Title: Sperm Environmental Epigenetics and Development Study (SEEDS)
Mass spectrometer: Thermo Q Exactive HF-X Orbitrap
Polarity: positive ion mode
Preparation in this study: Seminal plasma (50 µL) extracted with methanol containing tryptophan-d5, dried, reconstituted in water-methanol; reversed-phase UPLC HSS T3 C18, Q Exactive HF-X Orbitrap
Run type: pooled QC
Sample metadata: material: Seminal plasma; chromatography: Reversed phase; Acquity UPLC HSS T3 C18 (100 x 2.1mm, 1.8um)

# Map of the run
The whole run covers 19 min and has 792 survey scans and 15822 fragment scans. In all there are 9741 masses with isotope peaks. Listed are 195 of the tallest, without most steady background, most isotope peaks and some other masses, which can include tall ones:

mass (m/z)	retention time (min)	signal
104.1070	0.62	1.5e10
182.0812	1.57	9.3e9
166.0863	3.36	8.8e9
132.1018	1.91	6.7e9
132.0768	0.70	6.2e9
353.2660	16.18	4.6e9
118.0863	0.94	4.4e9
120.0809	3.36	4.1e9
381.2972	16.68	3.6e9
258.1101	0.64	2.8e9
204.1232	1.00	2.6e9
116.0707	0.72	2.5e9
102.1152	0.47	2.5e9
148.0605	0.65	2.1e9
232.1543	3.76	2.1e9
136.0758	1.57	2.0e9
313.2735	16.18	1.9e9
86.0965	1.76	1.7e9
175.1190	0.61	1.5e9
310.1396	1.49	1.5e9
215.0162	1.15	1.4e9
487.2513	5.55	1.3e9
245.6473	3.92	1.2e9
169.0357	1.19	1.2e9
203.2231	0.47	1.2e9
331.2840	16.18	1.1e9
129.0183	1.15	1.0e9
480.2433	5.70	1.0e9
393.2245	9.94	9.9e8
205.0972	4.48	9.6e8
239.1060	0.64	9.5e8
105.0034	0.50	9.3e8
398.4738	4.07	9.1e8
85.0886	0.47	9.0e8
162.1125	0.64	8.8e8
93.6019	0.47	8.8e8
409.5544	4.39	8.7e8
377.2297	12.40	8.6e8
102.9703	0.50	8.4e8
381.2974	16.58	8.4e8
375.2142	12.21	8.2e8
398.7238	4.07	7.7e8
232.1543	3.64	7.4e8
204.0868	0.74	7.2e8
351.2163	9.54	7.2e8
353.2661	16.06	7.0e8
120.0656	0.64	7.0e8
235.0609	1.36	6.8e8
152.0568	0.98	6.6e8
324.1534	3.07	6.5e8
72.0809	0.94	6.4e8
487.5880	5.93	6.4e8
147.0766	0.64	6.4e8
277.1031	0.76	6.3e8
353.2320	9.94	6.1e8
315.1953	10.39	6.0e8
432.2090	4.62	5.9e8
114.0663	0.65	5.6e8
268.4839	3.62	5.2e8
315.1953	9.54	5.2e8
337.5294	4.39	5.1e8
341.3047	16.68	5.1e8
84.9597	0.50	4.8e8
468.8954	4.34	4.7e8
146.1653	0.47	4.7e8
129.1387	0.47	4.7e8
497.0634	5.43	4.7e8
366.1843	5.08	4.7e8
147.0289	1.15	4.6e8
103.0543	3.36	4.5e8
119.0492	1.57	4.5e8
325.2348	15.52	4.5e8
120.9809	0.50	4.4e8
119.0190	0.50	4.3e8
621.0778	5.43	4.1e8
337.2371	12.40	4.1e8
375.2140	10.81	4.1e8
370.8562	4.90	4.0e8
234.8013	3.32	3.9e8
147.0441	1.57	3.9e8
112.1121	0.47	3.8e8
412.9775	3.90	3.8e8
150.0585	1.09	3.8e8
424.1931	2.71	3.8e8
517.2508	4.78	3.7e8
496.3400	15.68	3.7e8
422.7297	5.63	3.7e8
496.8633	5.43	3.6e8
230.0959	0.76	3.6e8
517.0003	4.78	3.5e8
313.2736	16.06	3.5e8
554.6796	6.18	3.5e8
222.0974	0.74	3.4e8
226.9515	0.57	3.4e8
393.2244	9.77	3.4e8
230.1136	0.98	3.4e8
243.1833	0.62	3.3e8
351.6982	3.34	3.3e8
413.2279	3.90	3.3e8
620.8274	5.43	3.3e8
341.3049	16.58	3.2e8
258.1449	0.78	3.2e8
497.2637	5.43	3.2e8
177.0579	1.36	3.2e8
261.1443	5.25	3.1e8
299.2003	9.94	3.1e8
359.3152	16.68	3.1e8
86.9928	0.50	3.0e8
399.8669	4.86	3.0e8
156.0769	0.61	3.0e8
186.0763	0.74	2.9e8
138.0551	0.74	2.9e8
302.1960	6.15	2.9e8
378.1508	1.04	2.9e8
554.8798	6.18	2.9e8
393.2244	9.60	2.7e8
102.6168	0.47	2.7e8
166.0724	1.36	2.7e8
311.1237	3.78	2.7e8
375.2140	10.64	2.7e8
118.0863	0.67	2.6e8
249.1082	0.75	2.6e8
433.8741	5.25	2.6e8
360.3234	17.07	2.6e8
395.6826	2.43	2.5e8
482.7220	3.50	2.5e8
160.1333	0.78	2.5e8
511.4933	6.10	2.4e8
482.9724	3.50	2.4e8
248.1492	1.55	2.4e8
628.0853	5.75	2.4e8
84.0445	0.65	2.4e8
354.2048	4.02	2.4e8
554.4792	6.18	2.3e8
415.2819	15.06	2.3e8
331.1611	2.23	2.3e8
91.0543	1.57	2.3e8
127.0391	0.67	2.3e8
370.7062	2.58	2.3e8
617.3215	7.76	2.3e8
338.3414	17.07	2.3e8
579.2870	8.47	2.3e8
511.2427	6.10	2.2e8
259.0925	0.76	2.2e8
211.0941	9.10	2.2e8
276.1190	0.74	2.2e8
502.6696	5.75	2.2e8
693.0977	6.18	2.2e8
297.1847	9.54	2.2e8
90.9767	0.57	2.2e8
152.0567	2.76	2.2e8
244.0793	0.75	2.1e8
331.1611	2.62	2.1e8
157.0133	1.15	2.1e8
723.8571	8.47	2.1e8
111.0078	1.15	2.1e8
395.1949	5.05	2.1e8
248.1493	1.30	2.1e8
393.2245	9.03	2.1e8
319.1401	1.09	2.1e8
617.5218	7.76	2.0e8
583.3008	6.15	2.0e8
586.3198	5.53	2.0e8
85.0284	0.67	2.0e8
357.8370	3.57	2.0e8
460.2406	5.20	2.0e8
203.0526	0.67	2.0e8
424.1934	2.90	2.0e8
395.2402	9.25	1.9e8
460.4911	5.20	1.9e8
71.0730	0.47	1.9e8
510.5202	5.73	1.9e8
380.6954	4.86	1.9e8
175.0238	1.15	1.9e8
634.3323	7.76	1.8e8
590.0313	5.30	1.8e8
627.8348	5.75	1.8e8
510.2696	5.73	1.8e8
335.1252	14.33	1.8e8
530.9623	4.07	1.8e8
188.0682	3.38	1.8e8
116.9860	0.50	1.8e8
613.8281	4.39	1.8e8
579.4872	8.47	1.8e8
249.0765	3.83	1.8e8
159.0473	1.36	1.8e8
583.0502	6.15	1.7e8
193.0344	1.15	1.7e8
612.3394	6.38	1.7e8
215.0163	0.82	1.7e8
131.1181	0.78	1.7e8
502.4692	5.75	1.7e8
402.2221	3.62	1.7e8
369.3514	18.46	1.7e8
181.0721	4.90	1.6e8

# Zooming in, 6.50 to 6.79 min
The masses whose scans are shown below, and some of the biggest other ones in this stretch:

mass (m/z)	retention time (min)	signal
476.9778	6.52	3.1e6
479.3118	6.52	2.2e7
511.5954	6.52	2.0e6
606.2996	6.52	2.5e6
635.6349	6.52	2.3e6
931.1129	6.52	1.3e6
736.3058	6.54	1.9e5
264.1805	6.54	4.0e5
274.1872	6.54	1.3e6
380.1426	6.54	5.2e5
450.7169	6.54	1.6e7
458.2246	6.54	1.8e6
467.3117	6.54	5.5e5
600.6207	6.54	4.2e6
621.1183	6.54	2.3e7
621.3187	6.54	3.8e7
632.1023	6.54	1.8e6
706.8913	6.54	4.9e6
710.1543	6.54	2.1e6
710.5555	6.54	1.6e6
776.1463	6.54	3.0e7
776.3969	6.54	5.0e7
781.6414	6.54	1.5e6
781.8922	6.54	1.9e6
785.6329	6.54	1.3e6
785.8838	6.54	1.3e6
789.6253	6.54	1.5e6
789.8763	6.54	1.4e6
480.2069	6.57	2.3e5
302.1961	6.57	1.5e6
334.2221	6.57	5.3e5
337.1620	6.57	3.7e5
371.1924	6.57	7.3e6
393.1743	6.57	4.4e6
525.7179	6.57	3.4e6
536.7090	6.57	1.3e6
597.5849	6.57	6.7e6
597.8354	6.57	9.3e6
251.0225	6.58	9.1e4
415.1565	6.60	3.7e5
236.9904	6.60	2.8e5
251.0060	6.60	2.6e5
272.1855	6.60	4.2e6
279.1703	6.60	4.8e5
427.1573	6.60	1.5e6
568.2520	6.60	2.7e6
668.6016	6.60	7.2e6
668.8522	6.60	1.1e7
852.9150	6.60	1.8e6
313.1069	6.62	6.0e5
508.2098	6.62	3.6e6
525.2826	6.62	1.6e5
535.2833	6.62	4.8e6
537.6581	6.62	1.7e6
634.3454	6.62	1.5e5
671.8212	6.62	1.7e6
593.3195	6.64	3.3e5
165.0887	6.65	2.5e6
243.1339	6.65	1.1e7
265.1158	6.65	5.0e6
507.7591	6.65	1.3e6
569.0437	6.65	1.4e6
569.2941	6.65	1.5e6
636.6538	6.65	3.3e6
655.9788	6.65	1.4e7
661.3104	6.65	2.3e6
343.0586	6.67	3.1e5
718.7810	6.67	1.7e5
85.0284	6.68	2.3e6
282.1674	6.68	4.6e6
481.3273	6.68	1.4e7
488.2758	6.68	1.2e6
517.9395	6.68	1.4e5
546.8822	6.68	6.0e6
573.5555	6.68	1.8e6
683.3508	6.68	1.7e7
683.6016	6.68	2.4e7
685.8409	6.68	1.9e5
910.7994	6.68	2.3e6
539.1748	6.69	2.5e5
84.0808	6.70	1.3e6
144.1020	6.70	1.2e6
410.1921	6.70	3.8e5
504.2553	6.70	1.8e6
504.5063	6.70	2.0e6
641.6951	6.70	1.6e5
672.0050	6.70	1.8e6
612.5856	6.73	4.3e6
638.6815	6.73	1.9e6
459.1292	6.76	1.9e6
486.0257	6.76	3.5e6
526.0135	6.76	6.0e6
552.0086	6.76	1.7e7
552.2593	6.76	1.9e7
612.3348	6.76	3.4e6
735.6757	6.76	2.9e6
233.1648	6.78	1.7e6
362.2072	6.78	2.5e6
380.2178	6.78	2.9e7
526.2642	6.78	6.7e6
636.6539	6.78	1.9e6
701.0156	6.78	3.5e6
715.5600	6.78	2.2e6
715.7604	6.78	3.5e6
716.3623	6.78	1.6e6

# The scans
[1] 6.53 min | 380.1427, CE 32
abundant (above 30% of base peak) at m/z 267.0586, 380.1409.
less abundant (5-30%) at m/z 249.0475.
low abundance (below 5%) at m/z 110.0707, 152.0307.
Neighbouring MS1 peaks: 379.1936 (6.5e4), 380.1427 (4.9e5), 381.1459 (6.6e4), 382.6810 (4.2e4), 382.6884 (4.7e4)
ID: Likely formula C15H23N3O7 ([M+Na]+, ion C15H23N3NaO7+). Confidence 0.98.
Assigned peaks: 380.1409: C15H23N3NaO7+ (precursor); 267.0586: C9H12N2NaO6+; 249.0475: C9H10N2NaO5+; 110.0707: C5H8N3+
Ranked candidates for C15H23N3O7 [M+Na]+: CCC(C)C(NC(=O)C(CC(=O)O)NC(=O)C1CCC(=O)N1)C(=O)O (in silico) (0.10); CC(C)CC(NC(=O)C(CC(=O)O)NC(=O)C1CCC(=O)N1)C(=O)O (in silico) (0.08); not listed (0.82)

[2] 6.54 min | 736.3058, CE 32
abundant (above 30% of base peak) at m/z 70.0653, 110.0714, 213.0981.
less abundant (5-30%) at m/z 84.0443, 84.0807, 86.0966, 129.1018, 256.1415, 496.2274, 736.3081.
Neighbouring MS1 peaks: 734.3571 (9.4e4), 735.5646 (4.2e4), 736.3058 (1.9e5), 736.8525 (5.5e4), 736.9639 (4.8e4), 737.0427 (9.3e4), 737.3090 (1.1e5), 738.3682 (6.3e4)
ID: By mass alone: 110.0714 C5H8N3+, 86.0966 C5H12N+, 84.0807 C5H10N+, 84.0443 C4H6NO+, 70.0653 C4H8N+. Commonly read as 110.0714 (histidine immonium), 70.0653 (proline immonium), though other structures fit. Formula: undetermined. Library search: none. The spectrum may be mixed.

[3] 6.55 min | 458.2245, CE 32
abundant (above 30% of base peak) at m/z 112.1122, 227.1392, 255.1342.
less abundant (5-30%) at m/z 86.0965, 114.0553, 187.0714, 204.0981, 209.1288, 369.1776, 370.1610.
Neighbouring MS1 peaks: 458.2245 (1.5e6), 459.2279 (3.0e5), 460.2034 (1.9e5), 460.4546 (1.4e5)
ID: Likely formula C19H31N5O8 ([M+H]+, ion C19H32N5O8+). Confidence 0.81.
Assigned peaks: 370.1610: C16H24N3O7+ (loss of C3H8N2O); 369.1776: C16H25N4O6+ (loss of C3H7NO2); 255.1342: C12H19N2O4+; 227.1392: C11H19N2O3+; 209.1288: C11H17N2O2+; 204.0981: C7H14N3O4+; 187.0714: C7H11N2O4+; 114.0553: C5H8NO2+; 112.1122: C7H14N+; 86.0965: C5H12N+

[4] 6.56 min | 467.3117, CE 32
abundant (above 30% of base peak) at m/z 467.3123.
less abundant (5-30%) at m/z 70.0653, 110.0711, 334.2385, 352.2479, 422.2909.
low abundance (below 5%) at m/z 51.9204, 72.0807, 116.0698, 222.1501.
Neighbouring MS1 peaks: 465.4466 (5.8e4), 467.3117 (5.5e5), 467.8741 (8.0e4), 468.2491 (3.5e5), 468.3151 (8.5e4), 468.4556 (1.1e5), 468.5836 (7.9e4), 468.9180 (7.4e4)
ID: Neutral losses: CH3NO to 422.2909. By mass alone: 110.0711 C5H8N3+, 72.0807 C4H10N+, 70.0653 C4H8N+. Commonly read as 110.0711 (histidine immonium), 70.0653 (proline immonium), though other structures fit. Formula: undetermined. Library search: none.

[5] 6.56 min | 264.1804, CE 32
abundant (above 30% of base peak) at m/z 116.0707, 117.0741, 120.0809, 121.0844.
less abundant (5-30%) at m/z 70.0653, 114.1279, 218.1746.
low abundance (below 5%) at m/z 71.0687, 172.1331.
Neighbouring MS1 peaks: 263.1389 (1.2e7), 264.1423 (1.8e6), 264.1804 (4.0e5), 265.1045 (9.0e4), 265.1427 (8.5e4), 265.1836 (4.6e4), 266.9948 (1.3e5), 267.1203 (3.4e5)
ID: By mass alone: 116.0707 C5H10NO2+, 114.1279 C7H16N+, 70.0653 C4H8N+. Formula: undetermined. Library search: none. The spectrum may be mixed.

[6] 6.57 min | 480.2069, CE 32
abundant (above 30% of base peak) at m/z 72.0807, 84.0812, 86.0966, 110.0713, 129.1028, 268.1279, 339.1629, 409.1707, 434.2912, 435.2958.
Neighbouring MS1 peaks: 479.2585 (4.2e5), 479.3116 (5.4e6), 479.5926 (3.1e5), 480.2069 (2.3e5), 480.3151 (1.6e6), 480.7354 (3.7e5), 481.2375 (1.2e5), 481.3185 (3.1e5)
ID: Likely formula C19H31N5O8 ([M+Na]+, ion C19H31N5NaO8+). This ion alone may not settle the call. Confidence 0.75. The spectrum may be mixed.
Assigned peaks: 339.1629: C13H24N4NaO5+; 268.1279: C10H19N3NaO4+; 129.1028: C6H13N2O+; 110.0713: C5H8N3+; 86.0966: C5H12N+; 84.0812: C5H10N+; 72.0807: C4H10N+

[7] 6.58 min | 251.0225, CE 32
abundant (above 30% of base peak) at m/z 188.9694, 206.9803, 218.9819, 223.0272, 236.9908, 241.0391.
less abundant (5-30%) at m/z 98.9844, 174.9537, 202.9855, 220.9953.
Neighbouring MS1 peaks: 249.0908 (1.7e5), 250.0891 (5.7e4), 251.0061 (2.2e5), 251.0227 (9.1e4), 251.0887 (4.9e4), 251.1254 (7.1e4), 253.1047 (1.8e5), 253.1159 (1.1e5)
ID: Likely metal adduct ion. This scan alone may not settle the call. Confidence 0.83. The spectrum may be mixed.

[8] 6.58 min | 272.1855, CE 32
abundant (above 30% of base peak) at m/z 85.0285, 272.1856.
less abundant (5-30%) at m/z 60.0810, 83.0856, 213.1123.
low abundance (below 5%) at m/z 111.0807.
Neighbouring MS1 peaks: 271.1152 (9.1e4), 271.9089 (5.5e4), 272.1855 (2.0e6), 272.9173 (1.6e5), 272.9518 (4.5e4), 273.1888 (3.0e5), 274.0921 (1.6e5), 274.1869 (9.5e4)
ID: Lipid: CAR 7:1 (C14H25NO4, [M+H]+).
Assigned peaks: 272.1856: C14H26NO4+ (precursor); 213.1123: C11H17O4+ (loss of C3H9N); 111.0807: C7H11O+; 85.0285: C4H5O2+; 83.0856: C6H11+; 60.0810: C3H10N+

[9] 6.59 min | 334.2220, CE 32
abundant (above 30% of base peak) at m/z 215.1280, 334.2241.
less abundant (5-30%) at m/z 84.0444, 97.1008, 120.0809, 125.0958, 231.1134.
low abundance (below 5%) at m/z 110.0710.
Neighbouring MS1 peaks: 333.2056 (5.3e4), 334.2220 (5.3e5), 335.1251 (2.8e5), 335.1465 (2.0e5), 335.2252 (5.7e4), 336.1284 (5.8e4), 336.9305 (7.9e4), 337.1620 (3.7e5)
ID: Ranked ion formulas (unconfirmed): C16H32NO6+, score 0.85. If C16H32NO6+: assigned product ions: 215.1280 C11H19O4+, 125.0958 C8H13O+, 120.0809 C8H10N+, 97.1008 C7H13+, 84.0444 C4H6NO+. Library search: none.

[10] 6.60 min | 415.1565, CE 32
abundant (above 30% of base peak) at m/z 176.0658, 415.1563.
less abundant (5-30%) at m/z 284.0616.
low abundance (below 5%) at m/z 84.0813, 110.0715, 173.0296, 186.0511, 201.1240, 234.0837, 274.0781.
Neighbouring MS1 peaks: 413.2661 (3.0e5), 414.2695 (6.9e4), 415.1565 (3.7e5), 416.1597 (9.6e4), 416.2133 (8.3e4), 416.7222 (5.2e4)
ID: By mass alone: 110.0715 C5H8N3+, 84.0813 C5H10N+. Formula: undetermined. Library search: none.

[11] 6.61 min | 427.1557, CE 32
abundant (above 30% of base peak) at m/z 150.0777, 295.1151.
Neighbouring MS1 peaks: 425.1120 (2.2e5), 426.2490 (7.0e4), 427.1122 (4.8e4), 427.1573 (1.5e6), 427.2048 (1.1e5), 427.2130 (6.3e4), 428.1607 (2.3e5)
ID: [M+H]+ of C16H22N6O8; best candidate, uncertain: CC(O)C(NC(=O)N(C)c1ncnc2c1ncn2C1OC(CO)C(O)C1O)C(=O)O. Confidence 0.68. Class: Purine nucleosides.
Assigned peaks: 295.1151: C11H15N6O4+; 150.0777: C6H8N5+
Ranked candidates for C16H22N6O8 [M+H]+: CC(O)C(NC(=O)N(C)c1ncnc2c1ncn2C1OC(CO)C(O)C1O)C(=O)O (0.68); CN(C(=O)NC1OCC(O)C1O)c1ncnc2c1ncn2C1OC(CO)C(O)C1O (0.04); CC(O)C(NC(=O)N(C)c1ncnc2c1ncn2C1(CO)OCC(O)C1O)C(=O)O (0.03); not listed (0.25)

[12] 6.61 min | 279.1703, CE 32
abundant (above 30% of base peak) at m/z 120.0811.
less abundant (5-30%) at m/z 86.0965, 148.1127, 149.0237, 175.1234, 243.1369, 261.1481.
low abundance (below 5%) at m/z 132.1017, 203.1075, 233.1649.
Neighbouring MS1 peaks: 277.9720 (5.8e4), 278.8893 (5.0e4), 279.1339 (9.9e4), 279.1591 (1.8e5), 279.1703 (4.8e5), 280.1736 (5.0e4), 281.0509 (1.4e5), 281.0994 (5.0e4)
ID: Likely formula C15H22N2O3 ([M+H]+, ion C15H23N2O3+). Confidence 0.94. Class: Carboxylic acids and derivatives.
Assigned peaks: 233.1649: C14H21N2O+ (loss of CH2O2); 203.1075: C13H15O2+ (loss of C2H8N2O); 175.1234: C11H15N2+; 149.0237: C8H5O3+; 148.1127: C10H14N+; 132.1017: C6H14NO2+; 120.0811: C8H10N+; 86.0965: C5H12N+

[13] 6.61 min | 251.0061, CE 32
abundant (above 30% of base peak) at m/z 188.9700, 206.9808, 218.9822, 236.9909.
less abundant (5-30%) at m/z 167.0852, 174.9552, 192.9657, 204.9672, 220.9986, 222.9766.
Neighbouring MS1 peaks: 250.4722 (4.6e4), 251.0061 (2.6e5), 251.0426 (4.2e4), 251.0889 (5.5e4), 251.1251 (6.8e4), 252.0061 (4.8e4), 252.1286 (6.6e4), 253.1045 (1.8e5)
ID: Likely inorganic or metal-containing ion. Confidence 0.80.

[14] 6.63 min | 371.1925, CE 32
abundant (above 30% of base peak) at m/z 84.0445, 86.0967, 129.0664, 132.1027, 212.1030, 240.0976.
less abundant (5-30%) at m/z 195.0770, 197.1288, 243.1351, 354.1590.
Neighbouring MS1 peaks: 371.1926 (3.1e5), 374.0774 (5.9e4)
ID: Likely formula C16H26N4O6 ([M+H]+, ion C16H27N4O6+). Confidence 0.82.
Assigned peaks: 243.1351: C11H19N2O4+; 240.0976: C10H14N3O4+; 212.1030: C9H14N3O3+; 197.1288: C10H17N2O2+; 195.0770: C9H11N2O3+; 132.1027: C6H14NO2+; 129.0664: C5H9N2O2+; 86.0967: C5H12N+; 84.0445: C4H6NO+
Ranked candidates for C16H26N4O6 [M+H]+: CC(C)CC(NC(=O)C(CCC(N)=O)NC(=O)C1CCC(=O)N1)C(=O)O (in silico) (0.09); CCC(C)C(NC(=O)C(CCC(N)=O)NC(=O)C1CCC(=O)N1)C(=O)O (in silico) (0.03); not listed (0.88)

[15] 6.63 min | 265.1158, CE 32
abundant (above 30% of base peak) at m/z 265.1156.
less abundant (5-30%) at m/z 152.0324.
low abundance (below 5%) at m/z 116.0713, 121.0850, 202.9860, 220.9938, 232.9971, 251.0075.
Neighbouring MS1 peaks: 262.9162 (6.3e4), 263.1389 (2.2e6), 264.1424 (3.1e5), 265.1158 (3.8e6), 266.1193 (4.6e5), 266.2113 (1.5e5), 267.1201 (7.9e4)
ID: Likely formula C11H18N2O4 ([M+Na]+, ion C11H18N2NaO4+). Confidence 0.89.
Assigned peaks: 265.1156: C11H18N2NaO4+ (precursor); 152.0324: C5H7NNaO3+
Ranked candidates for C11H18N2O4 [M+Na]+: PyroglutamylIsoleucine, CCC(C)C(NC(=O)C1CCC(=O)N1)C(=O)O (0.07); Pyroglutamylleucine, CC(C)CC(NC(=O)C1CCC(=O)N1)C(=O)O (0.07); not listed (0.86)

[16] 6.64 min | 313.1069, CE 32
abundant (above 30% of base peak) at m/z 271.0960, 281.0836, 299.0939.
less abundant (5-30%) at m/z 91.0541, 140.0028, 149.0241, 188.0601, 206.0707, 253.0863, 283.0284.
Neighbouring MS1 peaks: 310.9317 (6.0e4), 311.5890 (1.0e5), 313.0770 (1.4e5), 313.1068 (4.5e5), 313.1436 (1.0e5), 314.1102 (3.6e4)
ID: Best ion formula, uncertain: C18H17O5+.

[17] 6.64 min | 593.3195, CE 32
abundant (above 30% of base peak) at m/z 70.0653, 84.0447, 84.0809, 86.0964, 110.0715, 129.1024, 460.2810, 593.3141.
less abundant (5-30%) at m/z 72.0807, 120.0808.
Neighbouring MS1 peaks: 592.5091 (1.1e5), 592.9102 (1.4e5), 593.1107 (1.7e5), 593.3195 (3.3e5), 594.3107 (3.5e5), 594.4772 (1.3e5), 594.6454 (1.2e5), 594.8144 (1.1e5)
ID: By mass alone: 129.1024 C6H13N2O+, 120.0808 C8H10N+, 110.0715 C5H8N3+, 86.0964 C5H12N+, 84.0809 C5H10N+, 84.0447 C4H6NO+, 72.0807 C4H10N+, 70.0653 C4H8N+. Commonly read as 120.0808 (phenylalanine immonium), 110.0715 (histidine immonium), 86.0964 (leucine or isoleucine immonium), though other structures fit. Ranked ion formulas (unconfirmed): C29H45N4O9+, score 0.13. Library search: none. The spectrum may be mixed.

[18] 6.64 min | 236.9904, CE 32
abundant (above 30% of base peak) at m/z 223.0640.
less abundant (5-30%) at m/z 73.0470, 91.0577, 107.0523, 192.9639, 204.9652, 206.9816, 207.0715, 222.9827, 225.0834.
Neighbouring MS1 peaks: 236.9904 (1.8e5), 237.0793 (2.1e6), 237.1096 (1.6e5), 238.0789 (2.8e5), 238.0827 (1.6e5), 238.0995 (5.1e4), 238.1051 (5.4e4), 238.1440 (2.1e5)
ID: Likely siloxane background ion. Confidence 0.95. The spectrum may be mixed.

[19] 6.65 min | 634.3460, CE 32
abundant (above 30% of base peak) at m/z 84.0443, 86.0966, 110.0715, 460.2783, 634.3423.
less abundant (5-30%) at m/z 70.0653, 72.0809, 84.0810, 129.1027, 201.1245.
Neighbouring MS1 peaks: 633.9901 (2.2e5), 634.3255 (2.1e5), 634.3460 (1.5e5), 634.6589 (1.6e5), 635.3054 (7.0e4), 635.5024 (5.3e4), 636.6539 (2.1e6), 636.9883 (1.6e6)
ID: By mass alone: 129.1027 C6H13N2O+, 110.0715 C5H8N3+, 86.0966 C5H12N+, 84.0810 C5H10N+, 84.0443 C4H6NO+, 72.0809 C4H10N+, 70.0653 C4H8N+. Commonly read as 110.0715 (histidine immonium), 86.0966 (leucine or isoleucine immonium), 84.0810 (lysine or pipecolate immonium), though other structures fit. Formula: undetermined. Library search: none. The spectrum may be mixed.

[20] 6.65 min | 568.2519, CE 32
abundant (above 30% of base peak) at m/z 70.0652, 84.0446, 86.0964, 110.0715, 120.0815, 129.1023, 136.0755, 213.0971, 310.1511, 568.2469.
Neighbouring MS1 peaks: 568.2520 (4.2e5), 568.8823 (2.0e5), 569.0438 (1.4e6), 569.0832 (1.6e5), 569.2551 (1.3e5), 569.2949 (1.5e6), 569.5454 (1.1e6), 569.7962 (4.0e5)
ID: By mass alone: 136.0755 C8H10NO+, 129.1023 C6H13N2O+, 110.0715 C5H8N3+, 86.0964 C5H12N+, 84.0446 C4H6NO+, 70.0652 C4H8N+. Commonly read as 136.0755 (tyrosine immonium), 110.0715 (histidine immonium), 86.0964 (leucine or isoleucine immonium), though other structures fit. Formula: undetermined. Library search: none. The spectrum may be mixed.

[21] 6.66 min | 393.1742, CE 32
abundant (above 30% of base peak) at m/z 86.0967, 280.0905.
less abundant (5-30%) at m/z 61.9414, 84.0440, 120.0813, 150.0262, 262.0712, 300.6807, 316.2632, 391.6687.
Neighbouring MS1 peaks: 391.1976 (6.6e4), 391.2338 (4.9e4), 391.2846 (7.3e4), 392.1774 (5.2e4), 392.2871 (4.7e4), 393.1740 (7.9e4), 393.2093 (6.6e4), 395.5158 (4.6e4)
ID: Appears at about the same time as scan 14, and the two masses fit one molecule, C16H26N4O6, as [M+H]+ there and [M+Na]+ here. Without that clue: By mass alone: 120.0813 C8H10N+, 86.0967 C5H12N+, 84.0440 C4H6NO+. Commonly read as 120.0813 (phenylalanine immonium), 86.0967 (leucine or isoleucine immonium), 84.0440 (glutamate or glutamine fragment), though other structures fit. Formula: undetermined. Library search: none. The spectrum may be mixed.

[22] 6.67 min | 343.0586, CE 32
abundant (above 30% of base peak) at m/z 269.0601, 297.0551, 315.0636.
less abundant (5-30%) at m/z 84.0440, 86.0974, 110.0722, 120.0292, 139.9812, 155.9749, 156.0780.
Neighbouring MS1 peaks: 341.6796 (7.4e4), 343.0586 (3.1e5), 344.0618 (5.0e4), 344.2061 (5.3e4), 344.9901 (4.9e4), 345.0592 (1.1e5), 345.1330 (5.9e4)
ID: Neutral losses: CO to 315.0636. By mass alone: 84.0440 C4H6NO+. Commonly read as 84.0440 (glutamate or glutamine fragment), though other structures fit. Ranked ion formulas (unconfirmed): C13H15N2O7S+, score 0.22. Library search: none.

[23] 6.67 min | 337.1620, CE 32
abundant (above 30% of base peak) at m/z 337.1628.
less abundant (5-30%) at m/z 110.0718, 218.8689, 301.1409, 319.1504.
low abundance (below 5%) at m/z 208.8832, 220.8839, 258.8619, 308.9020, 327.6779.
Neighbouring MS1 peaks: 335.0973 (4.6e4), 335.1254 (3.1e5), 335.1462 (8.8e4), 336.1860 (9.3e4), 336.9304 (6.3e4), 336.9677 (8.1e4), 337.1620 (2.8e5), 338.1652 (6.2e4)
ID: Ion formula C16H26NaO6+; adduct and structure open. This scan alone may not settle the call.

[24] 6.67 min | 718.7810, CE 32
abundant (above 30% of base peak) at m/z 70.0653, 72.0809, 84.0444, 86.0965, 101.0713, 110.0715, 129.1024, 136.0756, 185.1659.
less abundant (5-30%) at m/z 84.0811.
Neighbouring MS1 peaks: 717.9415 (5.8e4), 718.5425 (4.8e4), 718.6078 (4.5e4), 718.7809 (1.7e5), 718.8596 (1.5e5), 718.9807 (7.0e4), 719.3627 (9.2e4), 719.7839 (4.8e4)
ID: By mass alone: 136.0756 C8H10NO+, 129.1024 C6H13N2O+, 110.0715 C5H8N3+, 101.0713 C4H9N2O+, 86.0965 C5H12N+, 84.0811 C5H10N+, 84.0444 C4H6NO+, 72.0809 C4H10N+, 70.0653 C4H8N+. Commonly read as 136.0756 (tyrosine immonium), 110.0715 (histidine immonium), 86.0965 (leucine or isoleucine immonium), though other structures fit. Formula: undetermined. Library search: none. The spectrum may be mixed.

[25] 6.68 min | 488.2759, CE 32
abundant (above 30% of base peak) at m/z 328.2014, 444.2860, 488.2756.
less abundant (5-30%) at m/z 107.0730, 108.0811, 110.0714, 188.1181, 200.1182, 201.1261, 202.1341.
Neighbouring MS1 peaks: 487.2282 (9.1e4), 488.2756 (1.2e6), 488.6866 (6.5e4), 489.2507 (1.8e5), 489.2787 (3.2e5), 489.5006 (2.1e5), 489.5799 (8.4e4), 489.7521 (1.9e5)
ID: Best ion formula, uncertain: C26H38N3O6+. This ion alone may not settle the call. Confidence 0.86.
Assigned peaks: 488.2756: C26H38N3O6+ (precursor); 444.2860: C25H38N3O4+ (loss of CO2); 328.2014: C19H26N3O2+; 202.1341: C12H16N3+; 201.1261: C12H15N3+•; 200.1182: C12H14N3+; 188.1181: C11H14N3+; 110.0714: C5H8N3+; 108.0811: C7H10N+; 107.0730: C7H9N+•

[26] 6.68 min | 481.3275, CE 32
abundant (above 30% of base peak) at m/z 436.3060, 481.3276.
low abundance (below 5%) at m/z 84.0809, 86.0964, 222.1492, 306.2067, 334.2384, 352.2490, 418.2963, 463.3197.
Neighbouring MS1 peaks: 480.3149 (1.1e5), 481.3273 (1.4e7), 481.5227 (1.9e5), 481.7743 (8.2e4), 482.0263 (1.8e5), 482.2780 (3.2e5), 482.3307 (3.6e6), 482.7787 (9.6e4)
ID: Best ion formula, uncertain: C26H45N2O6+. Confidence 0.83.
Assigned peaks: 481.3276: C26H45N2O6+ (precursor); 436.3060: C25H42NO5+ (loss of CH3NO); 418.2963: C25H40NO4+ (loss of CH5NO2); 352.2490: C20H34NO4+; 334.2384: C20H32NO3+; 306.2067: C18H28NO3+; 222.1492: C13H20NO2+; 86.0964: C5H12N+; 84.0809: C5H10N+

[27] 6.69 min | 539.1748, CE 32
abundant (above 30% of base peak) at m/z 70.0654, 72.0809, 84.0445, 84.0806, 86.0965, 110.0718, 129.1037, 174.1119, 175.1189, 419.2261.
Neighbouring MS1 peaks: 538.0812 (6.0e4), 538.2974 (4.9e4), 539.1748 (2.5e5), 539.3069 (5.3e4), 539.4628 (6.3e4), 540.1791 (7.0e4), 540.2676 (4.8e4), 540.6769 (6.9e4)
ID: By mass alone: 86.0965 C5H12N+, 84.0806 C5H10N+, 84.0445 C4H6NO+, 72.0809 C4H10N+, 70.0654 C4H8N+. Commonly read as 86.0965 (leucine or isoleucine immonium), 84.0806 (lysine or pipecolate immonium), 84.0445 (glutamate or glutamine fragment), though other structures fit. Formula: undetermined. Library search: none.

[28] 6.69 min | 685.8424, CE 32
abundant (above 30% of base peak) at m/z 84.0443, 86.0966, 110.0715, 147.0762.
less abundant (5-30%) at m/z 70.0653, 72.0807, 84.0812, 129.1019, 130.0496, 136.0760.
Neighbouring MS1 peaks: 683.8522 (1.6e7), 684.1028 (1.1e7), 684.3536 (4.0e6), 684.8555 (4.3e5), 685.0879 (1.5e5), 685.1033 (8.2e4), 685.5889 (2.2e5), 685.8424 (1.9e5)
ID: By mass alone: 147.0762 C5H11N2O3+, 136.0760 C8H10NO+, 130.0496 C5H8NO3+, 110.0715 C5H8N3+, 86.0966 C5H12N+, 84.0812 C5H10N+, 84.0443 C4H6NO+, 72.0807 C4H10N+, 70.0653 C4H8N+. Commonly read as 136.0760 (tyrosine immonium), 110.0715 (histidine immonium), 86.0966 (leucine or isoleucine immonium), though other structures fit. Formula: undetermined. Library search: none. The spectrum may be mixed.

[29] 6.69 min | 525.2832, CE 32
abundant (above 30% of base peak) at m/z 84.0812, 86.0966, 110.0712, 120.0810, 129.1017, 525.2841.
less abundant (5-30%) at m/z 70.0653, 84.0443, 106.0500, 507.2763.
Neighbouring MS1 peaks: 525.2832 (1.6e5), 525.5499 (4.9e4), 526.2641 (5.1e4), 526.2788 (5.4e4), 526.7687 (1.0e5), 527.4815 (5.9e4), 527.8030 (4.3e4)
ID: By mass alone: 120.0810 C8H10N+, 110.0712 C5H8N3+, 106.0500 C3H8NO3+, 86.0966 C5H12N+, 84.0812 C5H10N+, 84.0443 C4H6NO+, 70.0653 C4H8N+. Commonly read as 120.0810 (phenylalanine immonium), 110.0712 (histidine immonium), 86.0966 (leucine or isoleucine immonium), though other structures fit. Formula: undetermined. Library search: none.

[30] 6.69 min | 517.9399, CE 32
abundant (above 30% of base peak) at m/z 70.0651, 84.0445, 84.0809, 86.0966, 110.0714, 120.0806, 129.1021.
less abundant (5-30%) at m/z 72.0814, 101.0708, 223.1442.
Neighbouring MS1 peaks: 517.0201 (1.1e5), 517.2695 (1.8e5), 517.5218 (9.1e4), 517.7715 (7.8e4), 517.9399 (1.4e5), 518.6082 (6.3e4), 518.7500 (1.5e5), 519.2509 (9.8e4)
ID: By mass alone: 129.1021 C6H13N2O+, 120.0806 C8H10N+, 110.0714 C5H8N3+, 101.0708 C4H9N2O+, 86.0966 C5H12N+, 84.0809 C5H10N+, 84.0445 C4H6NO+, 72.0814 C4H10N+, 70.0651 C4H8N+. Commonly read as 120.0806 (phenylalanine immonium), 110.0714 (histidine immonium), 86.0966 (leucine or isoleucine immonium), though other structures fit. Formula: undetermined. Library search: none. The spectrum may be mixed.

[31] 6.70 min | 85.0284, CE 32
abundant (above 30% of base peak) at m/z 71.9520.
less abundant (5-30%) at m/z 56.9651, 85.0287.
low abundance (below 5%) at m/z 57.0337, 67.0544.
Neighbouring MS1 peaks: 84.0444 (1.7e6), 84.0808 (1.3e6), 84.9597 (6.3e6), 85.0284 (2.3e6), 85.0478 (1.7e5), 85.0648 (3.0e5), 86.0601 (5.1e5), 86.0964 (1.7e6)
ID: Ion formula C4H5O2+; adduct and structure open. This ion alone may not settle the call. The spectrum may be mixed.

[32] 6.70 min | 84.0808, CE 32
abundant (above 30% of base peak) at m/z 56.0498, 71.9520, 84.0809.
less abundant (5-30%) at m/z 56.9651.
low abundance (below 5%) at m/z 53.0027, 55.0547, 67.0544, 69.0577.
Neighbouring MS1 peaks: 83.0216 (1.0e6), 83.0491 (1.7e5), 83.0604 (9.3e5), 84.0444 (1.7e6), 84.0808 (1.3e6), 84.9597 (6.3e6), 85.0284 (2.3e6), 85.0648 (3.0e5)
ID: Ion formula C5H10N+; adduct and structure open. This scan alone may not settle the call. The spectrum may be mixed.

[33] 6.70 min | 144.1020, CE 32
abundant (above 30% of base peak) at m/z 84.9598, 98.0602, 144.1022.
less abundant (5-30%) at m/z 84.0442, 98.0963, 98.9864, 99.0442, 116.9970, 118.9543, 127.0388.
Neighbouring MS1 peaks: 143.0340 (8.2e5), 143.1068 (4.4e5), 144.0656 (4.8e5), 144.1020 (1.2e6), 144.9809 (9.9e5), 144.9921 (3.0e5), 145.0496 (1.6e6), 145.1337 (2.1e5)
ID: Ion formula C7H14NO2+; adduct and structure open.

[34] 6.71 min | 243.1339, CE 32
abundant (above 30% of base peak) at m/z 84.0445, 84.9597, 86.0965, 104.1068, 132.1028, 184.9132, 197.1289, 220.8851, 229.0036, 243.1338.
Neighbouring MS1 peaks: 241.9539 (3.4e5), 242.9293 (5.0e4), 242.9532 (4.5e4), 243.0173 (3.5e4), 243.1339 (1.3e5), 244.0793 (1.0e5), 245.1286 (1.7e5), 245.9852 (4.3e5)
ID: Appears at about the same time as scan 15, and the two masses fit one molecule, C11H18N2O4, as [M+Na]+ there and [M+H]+ here. The ion is then C11H19N2O4+.

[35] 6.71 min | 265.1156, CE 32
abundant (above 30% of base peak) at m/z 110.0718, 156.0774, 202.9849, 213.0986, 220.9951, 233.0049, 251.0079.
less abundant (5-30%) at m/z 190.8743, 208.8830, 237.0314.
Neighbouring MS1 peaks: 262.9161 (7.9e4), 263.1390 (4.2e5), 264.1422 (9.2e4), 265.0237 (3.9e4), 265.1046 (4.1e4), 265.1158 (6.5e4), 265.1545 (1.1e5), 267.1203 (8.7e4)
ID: Ion formula C11H18N2NaO4+; adduct and structure open. This scan alone may not settle the call. Much of the strong signal is not assigned to this ion. The spectrum may be mixed.

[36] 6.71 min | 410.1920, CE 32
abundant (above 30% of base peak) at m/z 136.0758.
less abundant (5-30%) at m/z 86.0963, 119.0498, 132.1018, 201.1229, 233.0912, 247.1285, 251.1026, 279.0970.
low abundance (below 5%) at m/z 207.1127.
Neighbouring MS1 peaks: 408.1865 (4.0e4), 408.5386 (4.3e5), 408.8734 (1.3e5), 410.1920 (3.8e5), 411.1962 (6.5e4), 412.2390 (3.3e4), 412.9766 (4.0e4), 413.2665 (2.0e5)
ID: Tentatively Tyr-Ile-Asp, CCC(C)C(NC(=O)C(N)Cc1ccc(O)cc1)C(=O)NC(CC(=O)O)C(=O)O or a related isomer (C19H27N3O7, [M+H]+). Confidence 0.52.
Assigned peaks: 279.0970: C13H15N2O5+; 251.1026: C12H15N2O4+; 247.1285: C10H19N2O5+; 207.1127: C11H15N2O2+; 201.1229: C9H17N2O3+; 136.0758: C8H10NO+; 132.1018: C6H14NO2+; 119.0498: C8H7O+; 86.0963: C5H12N+

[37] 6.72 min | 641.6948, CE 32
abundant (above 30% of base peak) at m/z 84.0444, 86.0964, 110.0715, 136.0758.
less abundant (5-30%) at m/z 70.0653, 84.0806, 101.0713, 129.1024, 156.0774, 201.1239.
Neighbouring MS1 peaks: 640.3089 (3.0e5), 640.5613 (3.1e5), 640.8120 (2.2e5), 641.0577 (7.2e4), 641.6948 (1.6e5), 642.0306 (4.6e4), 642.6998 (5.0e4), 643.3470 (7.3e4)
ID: By mass alone: 136.0758 C8H10NO+, 129.1024 C6H13N2O+, 110.0715 C5H8N3+, 101.0713 C4H9N2O+, 86.0964 C5H12N+, 84.0806 C5H10N+, 84.0444 C4H6NO+, 70.0653 C4H8N+. Commonly read as 136.0758 (tyrosine immonium), 110.0715 (histidine immonium), 86.0964 (leucine or isoleucine immonium), though other structures fit. Formula: undetermined. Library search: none.

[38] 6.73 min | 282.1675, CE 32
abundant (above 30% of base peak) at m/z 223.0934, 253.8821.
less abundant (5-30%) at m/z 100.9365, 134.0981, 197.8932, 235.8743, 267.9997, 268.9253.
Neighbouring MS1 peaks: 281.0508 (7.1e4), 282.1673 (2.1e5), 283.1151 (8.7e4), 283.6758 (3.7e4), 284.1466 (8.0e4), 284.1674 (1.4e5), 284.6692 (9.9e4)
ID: Best ion formula, uncertain: C13H25NNaO4+. This scan alone may not settle the call.

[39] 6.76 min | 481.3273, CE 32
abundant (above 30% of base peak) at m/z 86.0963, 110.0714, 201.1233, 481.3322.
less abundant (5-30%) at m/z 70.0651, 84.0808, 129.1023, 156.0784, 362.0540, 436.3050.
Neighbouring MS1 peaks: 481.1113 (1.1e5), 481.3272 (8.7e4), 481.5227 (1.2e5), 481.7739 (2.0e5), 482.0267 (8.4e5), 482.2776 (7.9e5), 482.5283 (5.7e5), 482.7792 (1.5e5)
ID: Neutral losses: CH3NO to 436.3050. By mass alone: 129.1023 C6H13N2O+, 110.0714 C5H8N3+, 86.0963 C5H12N+, 84.0808 C5H10N+, 70.0651 C4H8N+. Commonly read as 110.0714 (histidine immonium), 86.0963 (leucine or isoleucine immonium), 84.0808 (lysine or pipecolate immonium), though other structures fit. Formula: undetermined. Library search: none. The spectrum may be mixed.

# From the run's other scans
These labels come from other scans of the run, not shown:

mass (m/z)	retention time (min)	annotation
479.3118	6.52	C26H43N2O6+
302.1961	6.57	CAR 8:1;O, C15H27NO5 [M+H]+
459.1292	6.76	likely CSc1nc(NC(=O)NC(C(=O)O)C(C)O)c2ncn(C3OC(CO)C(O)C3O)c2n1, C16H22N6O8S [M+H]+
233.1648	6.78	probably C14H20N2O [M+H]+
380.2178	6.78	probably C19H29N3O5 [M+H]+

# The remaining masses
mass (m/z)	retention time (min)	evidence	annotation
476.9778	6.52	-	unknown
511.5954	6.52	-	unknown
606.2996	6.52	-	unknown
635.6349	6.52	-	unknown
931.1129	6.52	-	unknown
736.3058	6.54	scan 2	unknown
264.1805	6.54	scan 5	unknown
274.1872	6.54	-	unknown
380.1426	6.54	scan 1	probably C15H23N3O7 [M+Na]+
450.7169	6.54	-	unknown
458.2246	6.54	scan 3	probably C19H31N5O8 [M+H]+
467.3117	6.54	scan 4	unknown
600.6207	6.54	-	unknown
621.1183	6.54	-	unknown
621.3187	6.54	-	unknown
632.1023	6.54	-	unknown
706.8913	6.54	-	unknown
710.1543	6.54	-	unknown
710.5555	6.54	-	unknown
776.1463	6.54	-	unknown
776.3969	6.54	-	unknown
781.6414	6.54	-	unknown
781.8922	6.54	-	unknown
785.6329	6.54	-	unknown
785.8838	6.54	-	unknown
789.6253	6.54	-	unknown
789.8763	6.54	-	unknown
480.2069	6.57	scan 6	probably C19H31N5O8 [M+Na]+ (the spectrum may be mixed)
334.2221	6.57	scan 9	unknown
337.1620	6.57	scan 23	probably C16H26NaO6+
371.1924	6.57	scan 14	probably C16H26N4O6 [M+H]+
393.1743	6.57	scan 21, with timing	probably [M+Na]+ of the molecule that gives 371.1924 (C16H26N4O6)
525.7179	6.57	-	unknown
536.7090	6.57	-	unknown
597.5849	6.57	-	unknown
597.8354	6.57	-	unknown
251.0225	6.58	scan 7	probably a metal adduct ion
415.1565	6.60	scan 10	unknown
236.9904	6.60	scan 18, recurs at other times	probably a siloxane background ion (perhaps background, or a peak's tail)
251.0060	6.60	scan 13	probably an inorganic or metal-containing ion
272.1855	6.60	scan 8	CAR 7:1, C14H25NO4 [M+H]+
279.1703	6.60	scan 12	probably C15H22N2O3 [M+H]+
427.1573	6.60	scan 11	tentatively CC(O)C(NC(=O)N(C)c1ncnc2c1ncn2C1OC(CO)C(O)C1O)C(=O)O, C16H22N6O8 [M+H]+
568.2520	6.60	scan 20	unknown
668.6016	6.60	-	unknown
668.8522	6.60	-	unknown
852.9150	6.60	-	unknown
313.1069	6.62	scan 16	tentatively C18H17O5+
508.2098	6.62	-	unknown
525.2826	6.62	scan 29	unknown
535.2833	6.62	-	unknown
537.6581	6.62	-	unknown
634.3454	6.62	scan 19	unknown
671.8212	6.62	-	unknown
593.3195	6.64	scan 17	unknown
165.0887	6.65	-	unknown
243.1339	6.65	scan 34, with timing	probably [M+H]+ of the molecule that gives 265.1158 (C11H18N2O4)
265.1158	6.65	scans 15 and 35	probably C11H18N2O4 [M+Na]+
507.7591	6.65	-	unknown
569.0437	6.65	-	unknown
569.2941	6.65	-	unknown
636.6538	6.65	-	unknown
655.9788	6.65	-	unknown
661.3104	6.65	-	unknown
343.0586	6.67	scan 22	unknown
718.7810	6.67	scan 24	unknown
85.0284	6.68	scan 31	probably C4H5O2+ (the spectrum may be mixed)
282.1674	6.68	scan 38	tentatively C13H25NNaO4+
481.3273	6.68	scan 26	tentatively C26H45N2O6+
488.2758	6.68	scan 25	tentatively C26H38N3O6+
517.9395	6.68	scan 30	unknown
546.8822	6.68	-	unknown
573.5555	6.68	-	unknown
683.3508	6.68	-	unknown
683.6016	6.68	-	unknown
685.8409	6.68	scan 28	unknown
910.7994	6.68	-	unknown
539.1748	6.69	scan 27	unknown
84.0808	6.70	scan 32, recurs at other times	probably C5H10N+ (the spectrum may be mixed) (perhaps background, or a peak's tail)
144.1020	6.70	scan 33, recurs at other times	probably C7H14NO2+ (perhaps background, or a peak's tail)
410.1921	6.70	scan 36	tentatively Tyr-Ile-Asp or an isomer, C19H27N3O7 [M+H]+
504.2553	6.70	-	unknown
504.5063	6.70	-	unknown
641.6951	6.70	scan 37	unknown
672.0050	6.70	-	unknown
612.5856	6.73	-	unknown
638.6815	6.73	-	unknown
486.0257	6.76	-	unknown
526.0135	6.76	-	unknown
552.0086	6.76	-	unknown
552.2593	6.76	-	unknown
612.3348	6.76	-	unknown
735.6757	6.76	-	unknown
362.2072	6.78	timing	probably [M+H-H2O]+ of the molecule that gives 380.2178 (C19H29N3O5)
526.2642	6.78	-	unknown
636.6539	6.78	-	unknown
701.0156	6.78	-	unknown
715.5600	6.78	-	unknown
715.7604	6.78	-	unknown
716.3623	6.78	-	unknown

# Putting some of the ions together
- At 6.57 min, 2 masses probably come from one molecule, C16H26N4O6: 371.1924 [M+H]+ and 393.1743 [M+Na]+.
- At 6.65 min, 2 masses probably come from one molecule, C11H18N2O4: 265.1158 [M+Na]+ and 243.1339 [M+H]+.
- At 6.78 min, 2 masses probably come from one molecule, C19H29N3O5: 380.2178 [M+H]+ and 362.2072 [M+H-H2O]+.